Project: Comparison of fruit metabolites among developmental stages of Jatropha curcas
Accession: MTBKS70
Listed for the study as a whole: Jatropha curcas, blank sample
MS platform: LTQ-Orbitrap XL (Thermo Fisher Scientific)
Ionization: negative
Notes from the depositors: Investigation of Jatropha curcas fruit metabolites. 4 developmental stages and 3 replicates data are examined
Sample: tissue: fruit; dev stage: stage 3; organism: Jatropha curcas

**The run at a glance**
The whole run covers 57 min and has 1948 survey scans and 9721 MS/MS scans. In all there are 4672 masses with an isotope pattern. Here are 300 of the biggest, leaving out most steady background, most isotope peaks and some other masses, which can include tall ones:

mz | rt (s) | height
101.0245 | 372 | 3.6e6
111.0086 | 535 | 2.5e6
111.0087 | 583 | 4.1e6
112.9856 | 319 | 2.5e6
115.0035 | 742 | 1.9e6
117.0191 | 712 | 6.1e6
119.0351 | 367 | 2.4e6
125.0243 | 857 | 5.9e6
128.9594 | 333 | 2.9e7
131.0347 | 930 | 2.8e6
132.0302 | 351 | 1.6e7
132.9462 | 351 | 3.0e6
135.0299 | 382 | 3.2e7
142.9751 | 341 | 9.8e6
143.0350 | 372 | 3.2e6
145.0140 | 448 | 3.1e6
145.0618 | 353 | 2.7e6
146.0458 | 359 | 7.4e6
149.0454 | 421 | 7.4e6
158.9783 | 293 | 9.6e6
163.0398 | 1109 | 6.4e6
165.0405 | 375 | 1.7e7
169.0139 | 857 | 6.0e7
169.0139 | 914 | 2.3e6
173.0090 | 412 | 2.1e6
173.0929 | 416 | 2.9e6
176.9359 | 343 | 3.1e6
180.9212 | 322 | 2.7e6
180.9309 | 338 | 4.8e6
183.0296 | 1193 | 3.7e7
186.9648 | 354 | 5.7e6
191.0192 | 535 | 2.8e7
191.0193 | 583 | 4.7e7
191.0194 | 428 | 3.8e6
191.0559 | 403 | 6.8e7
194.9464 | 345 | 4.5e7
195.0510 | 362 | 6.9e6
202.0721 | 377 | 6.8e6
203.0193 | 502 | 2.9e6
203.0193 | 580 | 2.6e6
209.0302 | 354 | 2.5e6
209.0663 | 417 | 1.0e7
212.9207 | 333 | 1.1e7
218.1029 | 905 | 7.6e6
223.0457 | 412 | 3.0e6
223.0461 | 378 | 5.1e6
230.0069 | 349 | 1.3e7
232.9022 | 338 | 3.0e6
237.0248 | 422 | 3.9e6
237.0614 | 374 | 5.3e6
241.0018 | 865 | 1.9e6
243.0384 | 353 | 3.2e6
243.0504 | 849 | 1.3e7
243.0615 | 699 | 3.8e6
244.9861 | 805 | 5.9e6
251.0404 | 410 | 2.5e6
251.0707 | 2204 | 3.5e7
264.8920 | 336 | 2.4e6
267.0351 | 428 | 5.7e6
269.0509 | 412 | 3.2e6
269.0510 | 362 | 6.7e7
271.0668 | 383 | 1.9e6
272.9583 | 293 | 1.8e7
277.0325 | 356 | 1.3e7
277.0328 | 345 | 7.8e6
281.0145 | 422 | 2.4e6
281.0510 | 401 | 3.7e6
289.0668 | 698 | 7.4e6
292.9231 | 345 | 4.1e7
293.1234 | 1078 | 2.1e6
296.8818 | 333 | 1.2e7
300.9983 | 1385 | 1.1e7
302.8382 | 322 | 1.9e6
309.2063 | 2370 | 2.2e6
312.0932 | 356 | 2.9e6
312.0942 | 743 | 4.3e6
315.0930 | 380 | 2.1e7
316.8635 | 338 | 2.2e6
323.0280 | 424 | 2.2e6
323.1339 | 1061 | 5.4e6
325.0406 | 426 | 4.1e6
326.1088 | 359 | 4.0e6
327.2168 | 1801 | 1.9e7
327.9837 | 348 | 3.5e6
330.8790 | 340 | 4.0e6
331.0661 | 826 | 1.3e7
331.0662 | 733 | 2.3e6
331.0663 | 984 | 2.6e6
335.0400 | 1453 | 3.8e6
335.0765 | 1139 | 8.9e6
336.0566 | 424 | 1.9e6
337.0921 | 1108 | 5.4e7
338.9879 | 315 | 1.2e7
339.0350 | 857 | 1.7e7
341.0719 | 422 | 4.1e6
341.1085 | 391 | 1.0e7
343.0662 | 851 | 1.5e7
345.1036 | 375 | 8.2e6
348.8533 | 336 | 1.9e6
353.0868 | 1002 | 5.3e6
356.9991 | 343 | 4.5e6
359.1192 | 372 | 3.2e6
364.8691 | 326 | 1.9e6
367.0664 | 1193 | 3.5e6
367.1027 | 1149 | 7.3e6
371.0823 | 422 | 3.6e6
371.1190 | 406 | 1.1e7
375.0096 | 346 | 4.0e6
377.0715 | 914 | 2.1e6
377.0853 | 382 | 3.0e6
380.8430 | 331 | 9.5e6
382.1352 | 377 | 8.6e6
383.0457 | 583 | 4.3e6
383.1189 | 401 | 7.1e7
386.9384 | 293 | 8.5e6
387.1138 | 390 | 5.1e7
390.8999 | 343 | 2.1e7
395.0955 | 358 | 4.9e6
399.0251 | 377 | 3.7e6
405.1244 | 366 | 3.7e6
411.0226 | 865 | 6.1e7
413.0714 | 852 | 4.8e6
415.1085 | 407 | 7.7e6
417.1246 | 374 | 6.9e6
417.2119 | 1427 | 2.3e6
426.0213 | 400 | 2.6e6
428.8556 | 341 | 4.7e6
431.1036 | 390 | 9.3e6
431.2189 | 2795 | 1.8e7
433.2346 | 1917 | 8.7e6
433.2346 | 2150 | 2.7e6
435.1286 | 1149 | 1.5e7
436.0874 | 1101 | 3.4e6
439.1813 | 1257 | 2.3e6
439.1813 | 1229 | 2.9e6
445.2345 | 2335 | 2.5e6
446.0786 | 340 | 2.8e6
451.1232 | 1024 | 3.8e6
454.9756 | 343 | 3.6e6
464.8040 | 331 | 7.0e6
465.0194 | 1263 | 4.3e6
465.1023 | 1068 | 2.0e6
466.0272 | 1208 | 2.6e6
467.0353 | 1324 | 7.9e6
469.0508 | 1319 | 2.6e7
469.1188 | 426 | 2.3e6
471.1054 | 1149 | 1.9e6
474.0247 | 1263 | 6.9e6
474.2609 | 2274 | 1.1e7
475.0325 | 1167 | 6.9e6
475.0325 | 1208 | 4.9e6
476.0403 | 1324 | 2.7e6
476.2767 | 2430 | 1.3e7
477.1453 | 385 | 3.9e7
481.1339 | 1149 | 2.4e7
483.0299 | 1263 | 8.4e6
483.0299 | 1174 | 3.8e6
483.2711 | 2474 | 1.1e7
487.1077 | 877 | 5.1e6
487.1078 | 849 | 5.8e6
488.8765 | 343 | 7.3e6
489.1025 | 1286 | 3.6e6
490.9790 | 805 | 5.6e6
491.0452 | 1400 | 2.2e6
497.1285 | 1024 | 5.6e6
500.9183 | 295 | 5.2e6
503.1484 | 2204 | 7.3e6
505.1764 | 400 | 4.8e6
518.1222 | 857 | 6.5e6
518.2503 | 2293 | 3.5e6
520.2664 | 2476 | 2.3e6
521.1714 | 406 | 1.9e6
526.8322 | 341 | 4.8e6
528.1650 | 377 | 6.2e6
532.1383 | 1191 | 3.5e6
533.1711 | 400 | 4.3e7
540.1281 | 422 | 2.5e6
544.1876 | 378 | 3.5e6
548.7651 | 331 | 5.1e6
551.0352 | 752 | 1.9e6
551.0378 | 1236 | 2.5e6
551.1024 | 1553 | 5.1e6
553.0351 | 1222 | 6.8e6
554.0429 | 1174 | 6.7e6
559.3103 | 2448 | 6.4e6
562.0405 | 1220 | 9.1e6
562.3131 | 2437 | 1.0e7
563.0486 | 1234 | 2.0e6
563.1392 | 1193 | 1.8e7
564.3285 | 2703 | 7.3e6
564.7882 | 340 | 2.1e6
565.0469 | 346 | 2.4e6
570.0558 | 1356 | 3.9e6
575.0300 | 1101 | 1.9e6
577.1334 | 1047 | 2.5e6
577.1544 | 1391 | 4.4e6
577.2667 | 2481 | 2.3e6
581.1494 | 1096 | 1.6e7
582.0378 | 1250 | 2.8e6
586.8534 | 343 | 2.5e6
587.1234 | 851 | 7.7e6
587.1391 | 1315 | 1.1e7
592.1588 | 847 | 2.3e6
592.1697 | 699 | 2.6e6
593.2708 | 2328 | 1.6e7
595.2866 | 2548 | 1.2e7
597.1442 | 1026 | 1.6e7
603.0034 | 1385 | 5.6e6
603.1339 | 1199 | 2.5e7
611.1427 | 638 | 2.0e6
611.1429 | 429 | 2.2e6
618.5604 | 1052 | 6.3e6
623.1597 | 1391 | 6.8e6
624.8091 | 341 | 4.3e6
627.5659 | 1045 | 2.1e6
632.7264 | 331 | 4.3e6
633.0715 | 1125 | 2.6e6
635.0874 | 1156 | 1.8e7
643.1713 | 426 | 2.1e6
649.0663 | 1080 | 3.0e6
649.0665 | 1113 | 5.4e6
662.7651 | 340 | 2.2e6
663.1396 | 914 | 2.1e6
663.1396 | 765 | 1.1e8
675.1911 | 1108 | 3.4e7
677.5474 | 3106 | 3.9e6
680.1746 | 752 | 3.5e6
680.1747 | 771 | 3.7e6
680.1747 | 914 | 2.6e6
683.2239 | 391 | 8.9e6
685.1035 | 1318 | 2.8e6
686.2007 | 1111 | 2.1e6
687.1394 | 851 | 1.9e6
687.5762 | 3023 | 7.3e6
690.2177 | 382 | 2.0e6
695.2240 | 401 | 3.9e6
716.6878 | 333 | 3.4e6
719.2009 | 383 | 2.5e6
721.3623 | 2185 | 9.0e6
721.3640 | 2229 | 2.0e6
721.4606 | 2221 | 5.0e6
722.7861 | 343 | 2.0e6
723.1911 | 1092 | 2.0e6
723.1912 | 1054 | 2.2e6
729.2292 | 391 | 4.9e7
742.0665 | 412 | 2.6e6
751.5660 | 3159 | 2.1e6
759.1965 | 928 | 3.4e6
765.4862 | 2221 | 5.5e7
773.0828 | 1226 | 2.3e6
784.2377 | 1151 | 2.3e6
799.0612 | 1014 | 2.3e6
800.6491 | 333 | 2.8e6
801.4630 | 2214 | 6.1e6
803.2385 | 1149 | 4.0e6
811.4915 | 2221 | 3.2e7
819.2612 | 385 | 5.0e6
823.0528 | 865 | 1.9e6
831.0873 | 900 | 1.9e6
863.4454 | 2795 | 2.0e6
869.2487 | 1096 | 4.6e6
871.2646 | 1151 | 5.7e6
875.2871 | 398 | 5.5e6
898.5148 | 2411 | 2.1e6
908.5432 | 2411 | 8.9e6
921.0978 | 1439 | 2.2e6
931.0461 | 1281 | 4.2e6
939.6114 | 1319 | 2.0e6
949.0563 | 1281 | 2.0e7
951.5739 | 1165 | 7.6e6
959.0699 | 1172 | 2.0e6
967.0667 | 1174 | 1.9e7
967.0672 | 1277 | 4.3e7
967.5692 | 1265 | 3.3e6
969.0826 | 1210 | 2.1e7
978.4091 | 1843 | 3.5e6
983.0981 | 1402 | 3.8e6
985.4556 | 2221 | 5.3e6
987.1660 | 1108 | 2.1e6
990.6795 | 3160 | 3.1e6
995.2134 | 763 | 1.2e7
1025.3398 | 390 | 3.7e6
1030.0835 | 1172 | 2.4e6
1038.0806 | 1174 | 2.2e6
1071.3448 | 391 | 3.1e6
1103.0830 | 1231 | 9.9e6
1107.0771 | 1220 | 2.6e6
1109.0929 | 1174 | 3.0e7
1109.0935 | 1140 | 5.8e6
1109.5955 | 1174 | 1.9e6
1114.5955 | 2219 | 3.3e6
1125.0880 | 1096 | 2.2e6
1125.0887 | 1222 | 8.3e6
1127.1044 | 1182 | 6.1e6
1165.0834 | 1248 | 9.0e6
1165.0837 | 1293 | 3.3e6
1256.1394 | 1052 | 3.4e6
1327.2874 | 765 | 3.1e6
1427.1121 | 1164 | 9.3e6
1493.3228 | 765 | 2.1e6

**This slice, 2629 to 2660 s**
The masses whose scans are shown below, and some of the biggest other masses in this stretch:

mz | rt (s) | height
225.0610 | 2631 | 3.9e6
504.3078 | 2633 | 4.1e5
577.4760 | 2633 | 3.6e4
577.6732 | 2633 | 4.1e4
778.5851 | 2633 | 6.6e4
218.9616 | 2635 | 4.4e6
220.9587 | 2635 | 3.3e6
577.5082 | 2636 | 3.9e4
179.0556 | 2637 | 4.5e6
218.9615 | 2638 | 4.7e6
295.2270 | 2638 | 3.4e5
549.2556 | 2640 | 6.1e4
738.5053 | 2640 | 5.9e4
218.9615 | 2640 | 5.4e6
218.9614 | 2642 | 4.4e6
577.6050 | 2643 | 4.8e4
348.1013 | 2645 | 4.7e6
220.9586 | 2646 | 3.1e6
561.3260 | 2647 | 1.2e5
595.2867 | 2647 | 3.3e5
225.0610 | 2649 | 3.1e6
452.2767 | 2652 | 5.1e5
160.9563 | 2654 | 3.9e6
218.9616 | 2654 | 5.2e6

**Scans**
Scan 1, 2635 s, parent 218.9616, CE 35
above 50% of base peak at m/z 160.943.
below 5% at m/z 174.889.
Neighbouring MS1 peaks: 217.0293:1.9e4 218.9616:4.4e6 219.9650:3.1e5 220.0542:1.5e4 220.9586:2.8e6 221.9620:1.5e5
Tentative composition C8H5Cl2O3-. A better scan would help confirm this. Much of the strong signal is not assigned to this ion.

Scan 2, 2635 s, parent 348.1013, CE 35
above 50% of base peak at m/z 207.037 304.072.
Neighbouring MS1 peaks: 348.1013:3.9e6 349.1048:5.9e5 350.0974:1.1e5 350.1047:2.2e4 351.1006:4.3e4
Tentatively Ampicillin, CC1(C)SC2C(NC(=O)C(N)c3ccccc3)C(=O)N2C1C(=O)O or a related isomer (C16H19N3O4S, [M-H]-). A better scan would help confirm this.

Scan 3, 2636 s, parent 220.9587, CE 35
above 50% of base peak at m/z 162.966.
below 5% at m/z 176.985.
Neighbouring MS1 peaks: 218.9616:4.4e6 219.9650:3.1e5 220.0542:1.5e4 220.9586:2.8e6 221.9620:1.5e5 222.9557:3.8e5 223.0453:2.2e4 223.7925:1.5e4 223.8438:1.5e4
Tentative composition C8H5Cl2O3-. What was isolated is the M+2 isotope of that ion.

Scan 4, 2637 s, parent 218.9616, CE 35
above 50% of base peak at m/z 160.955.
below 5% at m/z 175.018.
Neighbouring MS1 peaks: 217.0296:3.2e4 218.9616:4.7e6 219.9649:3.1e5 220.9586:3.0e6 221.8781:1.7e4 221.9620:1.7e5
Tentatively 2,4-Dichlorophenoxyacetic acid, O=C(O)COc1ccc(Cl)cc1Cl or a related isomer (C8H6Cl2O3, [M-H]-).
Structure candidates for C8H6Cl2O3 [M-H]-, most likely first:
- 35% 2,4-Dichlorophenoxyacetic acid, O=C(O)COc1ccc(Cl)cc1Cl
- 65% something else
Annotated peaks:
- m/z 160.955 C6H3Cl2O-

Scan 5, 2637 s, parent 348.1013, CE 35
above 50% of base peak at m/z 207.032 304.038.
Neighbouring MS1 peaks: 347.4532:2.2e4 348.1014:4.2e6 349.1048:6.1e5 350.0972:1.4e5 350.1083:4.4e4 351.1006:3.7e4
Tentatively Ampicillin, CC1(C)SC2C(NC(=O)C(N)c3ccccc3)C(=O)N2C1C(=O)O or a related isomer (C16H19N3O4S, [M-H]-). A better scan would help confirm this.
Annotated peaks:
- m/z 304.038 C13H10N3O4S-

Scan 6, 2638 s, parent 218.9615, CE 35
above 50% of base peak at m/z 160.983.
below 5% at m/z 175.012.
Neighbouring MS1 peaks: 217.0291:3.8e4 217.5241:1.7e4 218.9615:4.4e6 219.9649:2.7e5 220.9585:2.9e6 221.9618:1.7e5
Ion formula C8H5Cl2O3-; adduct and structure open. A better scan would help confirm this. Much of the strong signal is not assigned to this ion.

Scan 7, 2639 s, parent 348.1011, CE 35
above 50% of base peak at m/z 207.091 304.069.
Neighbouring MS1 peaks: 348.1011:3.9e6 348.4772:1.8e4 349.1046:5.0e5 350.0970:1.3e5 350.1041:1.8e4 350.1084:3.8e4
Tentatively Ampicillin, CC1(C)SC2C(NC(=O)C(N)c3ccccc3)C(=O)N2C1C(=O)O or a related isomer (C16H19N3O4S, [M-H]-). A better scan would help confirm this.
Annotated peaks:
- m/z 207.091 C14H11N2-

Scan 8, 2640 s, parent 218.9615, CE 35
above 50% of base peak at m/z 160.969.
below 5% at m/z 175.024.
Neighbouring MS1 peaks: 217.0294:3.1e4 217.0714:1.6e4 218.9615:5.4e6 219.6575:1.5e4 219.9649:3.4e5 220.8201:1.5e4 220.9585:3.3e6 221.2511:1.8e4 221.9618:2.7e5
Tentative composition C8H5Cl2O3-. Much of the strong signal is not assigned to this ion.

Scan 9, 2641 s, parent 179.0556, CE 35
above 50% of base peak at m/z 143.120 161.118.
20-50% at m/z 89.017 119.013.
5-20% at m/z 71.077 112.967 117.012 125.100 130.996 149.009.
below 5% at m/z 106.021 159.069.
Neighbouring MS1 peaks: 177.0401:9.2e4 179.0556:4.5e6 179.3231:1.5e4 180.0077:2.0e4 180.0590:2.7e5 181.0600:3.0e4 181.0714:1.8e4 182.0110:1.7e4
Tentative composition C6H11O6-. This ion alone may not settle the call. Much of the strong signal is not assigned to this ion.

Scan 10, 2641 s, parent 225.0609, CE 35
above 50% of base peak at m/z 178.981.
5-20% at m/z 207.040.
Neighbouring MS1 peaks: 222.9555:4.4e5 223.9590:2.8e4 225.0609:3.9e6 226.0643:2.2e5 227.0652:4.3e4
Tentative composition C7H13O8-. A better scan would help confirm this. Much of the strong signal is not assigned to this ion.

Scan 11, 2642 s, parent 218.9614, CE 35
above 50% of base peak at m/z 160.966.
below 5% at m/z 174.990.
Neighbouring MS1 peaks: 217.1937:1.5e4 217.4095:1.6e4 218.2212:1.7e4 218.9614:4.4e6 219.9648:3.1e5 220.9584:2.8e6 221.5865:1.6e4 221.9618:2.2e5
Tentative composition C8H5Cl2O3-. Much of the strong signal is not assigned to this ion.

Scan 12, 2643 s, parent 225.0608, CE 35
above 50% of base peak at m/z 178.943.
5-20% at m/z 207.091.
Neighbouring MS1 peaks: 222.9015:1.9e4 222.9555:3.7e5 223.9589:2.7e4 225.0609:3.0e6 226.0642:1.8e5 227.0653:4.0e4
Tentative composition C7H13O8-. Much of the strong signal is not assigned to this ion.

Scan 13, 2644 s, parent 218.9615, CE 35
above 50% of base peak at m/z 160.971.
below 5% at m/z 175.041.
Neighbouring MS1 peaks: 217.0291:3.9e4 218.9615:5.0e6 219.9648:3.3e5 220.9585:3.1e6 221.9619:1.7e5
Ion formula C8H5Cl2O3-; adduct and structure open. A better scan would help confirm this. Much of the strong signal is not assigned to this ion.

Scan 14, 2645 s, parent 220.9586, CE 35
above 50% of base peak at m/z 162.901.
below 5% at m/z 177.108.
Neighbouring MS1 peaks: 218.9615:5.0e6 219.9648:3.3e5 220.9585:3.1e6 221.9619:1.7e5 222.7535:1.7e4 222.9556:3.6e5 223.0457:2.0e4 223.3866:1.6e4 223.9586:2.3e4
Tentative composition C8H5Cl2O3-. What was isolated is the M+2 isotope of that ion.

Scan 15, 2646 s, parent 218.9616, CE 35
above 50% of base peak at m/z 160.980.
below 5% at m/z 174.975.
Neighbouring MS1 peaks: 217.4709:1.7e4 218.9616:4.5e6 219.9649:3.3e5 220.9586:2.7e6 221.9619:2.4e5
Tentative composition C8H5Cl2O3-. A better scan would help confirm this. Much of the strong signal is not assigned to this ion.

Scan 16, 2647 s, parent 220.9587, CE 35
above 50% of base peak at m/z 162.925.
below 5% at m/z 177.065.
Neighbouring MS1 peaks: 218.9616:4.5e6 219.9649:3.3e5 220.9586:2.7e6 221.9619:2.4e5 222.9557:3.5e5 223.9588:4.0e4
Ion formula C8H5Cl2O3-; adduct and structure open. What was isolated is the M+2 isotope of that ion.

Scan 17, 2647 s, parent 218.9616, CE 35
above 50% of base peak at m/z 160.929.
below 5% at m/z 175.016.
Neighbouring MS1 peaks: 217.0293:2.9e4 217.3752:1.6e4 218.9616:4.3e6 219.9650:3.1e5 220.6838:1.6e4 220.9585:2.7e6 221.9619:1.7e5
Ion formula C8H5Cl2O3-; adduct and structure open. A better scan would help confirm this. Much of the strong signal is not assigned to this ion.

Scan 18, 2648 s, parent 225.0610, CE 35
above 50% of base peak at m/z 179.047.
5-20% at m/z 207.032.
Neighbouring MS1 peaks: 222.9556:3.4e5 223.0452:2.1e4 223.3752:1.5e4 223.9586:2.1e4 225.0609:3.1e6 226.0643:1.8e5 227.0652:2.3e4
Tentative composition C7H13O8-. A better scan would help confirm this. Much of the strong signal is not assigned to this ion.

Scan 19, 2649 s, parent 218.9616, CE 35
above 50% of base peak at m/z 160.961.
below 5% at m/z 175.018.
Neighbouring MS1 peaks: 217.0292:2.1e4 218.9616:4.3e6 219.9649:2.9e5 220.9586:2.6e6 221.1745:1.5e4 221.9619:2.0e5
Ion formula C8H5Cl2O3-; adduct and structure open. Much of the strong signal is not assigned to this ion.

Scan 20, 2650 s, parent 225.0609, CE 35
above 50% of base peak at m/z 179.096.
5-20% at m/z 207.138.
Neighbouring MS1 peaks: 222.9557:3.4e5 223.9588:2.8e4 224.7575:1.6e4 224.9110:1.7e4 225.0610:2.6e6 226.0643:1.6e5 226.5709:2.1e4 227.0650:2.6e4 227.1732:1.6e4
Tentative composition C7H13O8-. A better scan would help confirm this. Much of the strong signal is not assigned to this ion.

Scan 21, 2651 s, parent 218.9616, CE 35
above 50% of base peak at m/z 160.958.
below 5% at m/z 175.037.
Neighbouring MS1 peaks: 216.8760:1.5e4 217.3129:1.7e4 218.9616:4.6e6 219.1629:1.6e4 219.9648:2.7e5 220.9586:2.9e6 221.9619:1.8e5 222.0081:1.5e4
Tentatively 2,4-Dichlorophenoxyacetic acid, O=C(O)COc1ccc(Cl)cc1Cl or a related isomer (C8H6Cl2O3, [M-H]-). Likely class: Benzene and substituted derivatives.
Structure candidates for C8H6Cl2O3 [M-H]-, most likely first:
- 32% 2,4-Dichlorophenoxyacetic acid, O=C(O)COc1ccc(Cl)cc1Cl
- 68% something else
Annotated peaks:
- m/z 160.958 C6H3Cl2O-

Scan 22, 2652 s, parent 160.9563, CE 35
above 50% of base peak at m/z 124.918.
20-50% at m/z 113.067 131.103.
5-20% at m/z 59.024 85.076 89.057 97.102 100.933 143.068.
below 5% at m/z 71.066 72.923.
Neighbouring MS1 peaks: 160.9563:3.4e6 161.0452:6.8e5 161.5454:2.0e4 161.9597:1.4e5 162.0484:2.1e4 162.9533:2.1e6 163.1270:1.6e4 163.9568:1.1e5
Ion formula C6H3Cl2O-; adduct and structure open. A better scan would help confirm this. Much of the strong signal is not assigned to this ion.

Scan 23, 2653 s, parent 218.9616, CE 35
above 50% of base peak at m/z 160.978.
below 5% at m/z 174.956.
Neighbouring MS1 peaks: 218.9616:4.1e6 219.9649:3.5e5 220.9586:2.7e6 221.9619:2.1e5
Tentative composition C8H5Cl2O3-. A better scan would help confirm this. Much of the strong signal is not assigned to this ion.

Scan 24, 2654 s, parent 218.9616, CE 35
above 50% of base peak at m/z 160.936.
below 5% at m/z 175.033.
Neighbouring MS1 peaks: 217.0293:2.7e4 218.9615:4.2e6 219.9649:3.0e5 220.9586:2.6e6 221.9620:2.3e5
Tentative composition C8H5Cl2O3-. Much of the strong signal is not assigned to this ion.

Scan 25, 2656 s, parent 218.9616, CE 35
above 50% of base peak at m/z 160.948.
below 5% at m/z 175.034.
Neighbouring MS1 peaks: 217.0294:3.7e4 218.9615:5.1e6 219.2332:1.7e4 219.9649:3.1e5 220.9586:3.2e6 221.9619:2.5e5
Tentative composition C8H5Cl2O3-. Much of the strong signal is not assigned to this ion.

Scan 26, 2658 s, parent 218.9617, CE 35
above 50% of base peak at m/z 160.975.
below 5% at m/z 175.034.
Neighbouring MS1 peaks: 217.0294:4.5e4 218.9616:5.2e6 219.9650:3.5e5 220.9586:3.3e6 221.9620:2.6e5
Tentative composition C8H5Cl2O3-. A better scan would help confirm this. Much of the strong signal is not assigned to this ion.

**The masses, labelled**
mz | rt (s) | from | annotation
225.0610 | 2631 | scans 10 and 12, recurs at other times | tentatively C7H13O8- (the spectrum may be mixed) (perhaps background, or a peak's tail)
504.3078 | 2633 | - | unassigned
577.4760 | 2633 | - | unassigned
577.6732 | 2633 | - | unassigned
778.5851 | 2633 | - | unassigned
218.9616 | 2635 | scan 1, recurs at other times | tentatively C8H5Cl2O3- (the spectrum may be mixed) (perhaps background, or a peak's tail)
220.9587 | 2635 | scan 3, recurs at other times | perhaps an isotope peak of C8H5Cl2O3- (perhaps background, or a peak's tail)
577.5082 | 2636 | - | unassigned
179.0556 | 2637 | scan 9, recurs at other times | tentatively C6H11O6- (the spectrum may be mixed) (perhaps background, or a peak's tail)
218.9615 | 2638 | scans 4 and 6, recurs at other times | tentatively 2,4-Dichlorophenoxyacetic acid or an isomer, C8H6Cl2O3 [M-H]- (perhaps background, or a peak's tail)
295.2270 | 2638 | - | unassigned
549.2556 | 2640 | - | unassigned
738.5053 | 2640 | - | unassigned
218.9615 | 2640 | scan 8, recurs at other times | tentatively C8H5Cl2O3- (the spectrum may be mixed) (perhaps background, or a peak's tail)
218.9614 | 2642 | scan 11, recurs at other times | tentatively C8H5Cl2O3- (the spectrum may be mixed) (perhaps background, or a peak's tail)
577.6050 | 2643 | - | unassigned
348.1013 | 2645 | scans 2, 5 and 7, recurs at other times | tentatively Ampicillin or an isomer, C16H19N3O4S [M-H]- (perhaps background, or a peak's tail)
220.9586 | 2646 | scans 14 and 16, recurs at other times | perhaps an isotope peak of C8H5Cl2O3- (perhaps background, or a peak's tail)
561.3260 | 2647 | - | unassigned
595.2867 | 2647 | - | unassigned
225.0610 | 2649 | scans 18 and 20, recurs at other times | tentatively C7H13O8- (the spectrum may be mixed) (perhaps background, or a peak's tail)
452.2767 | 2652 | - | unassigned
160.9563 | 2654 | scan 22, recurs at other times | probably C6H3Cl2O- (the spectrum may be mixed) (perhaps background, or a peak's tail)
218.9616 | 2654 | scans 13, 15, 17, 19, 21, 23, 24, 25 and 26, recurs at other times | tentatively 2,4-Dichlorophenoxyacetic acid or an isomer, C8H6Cl2O3 [M-H]- (perhaps background, or a peak's tail)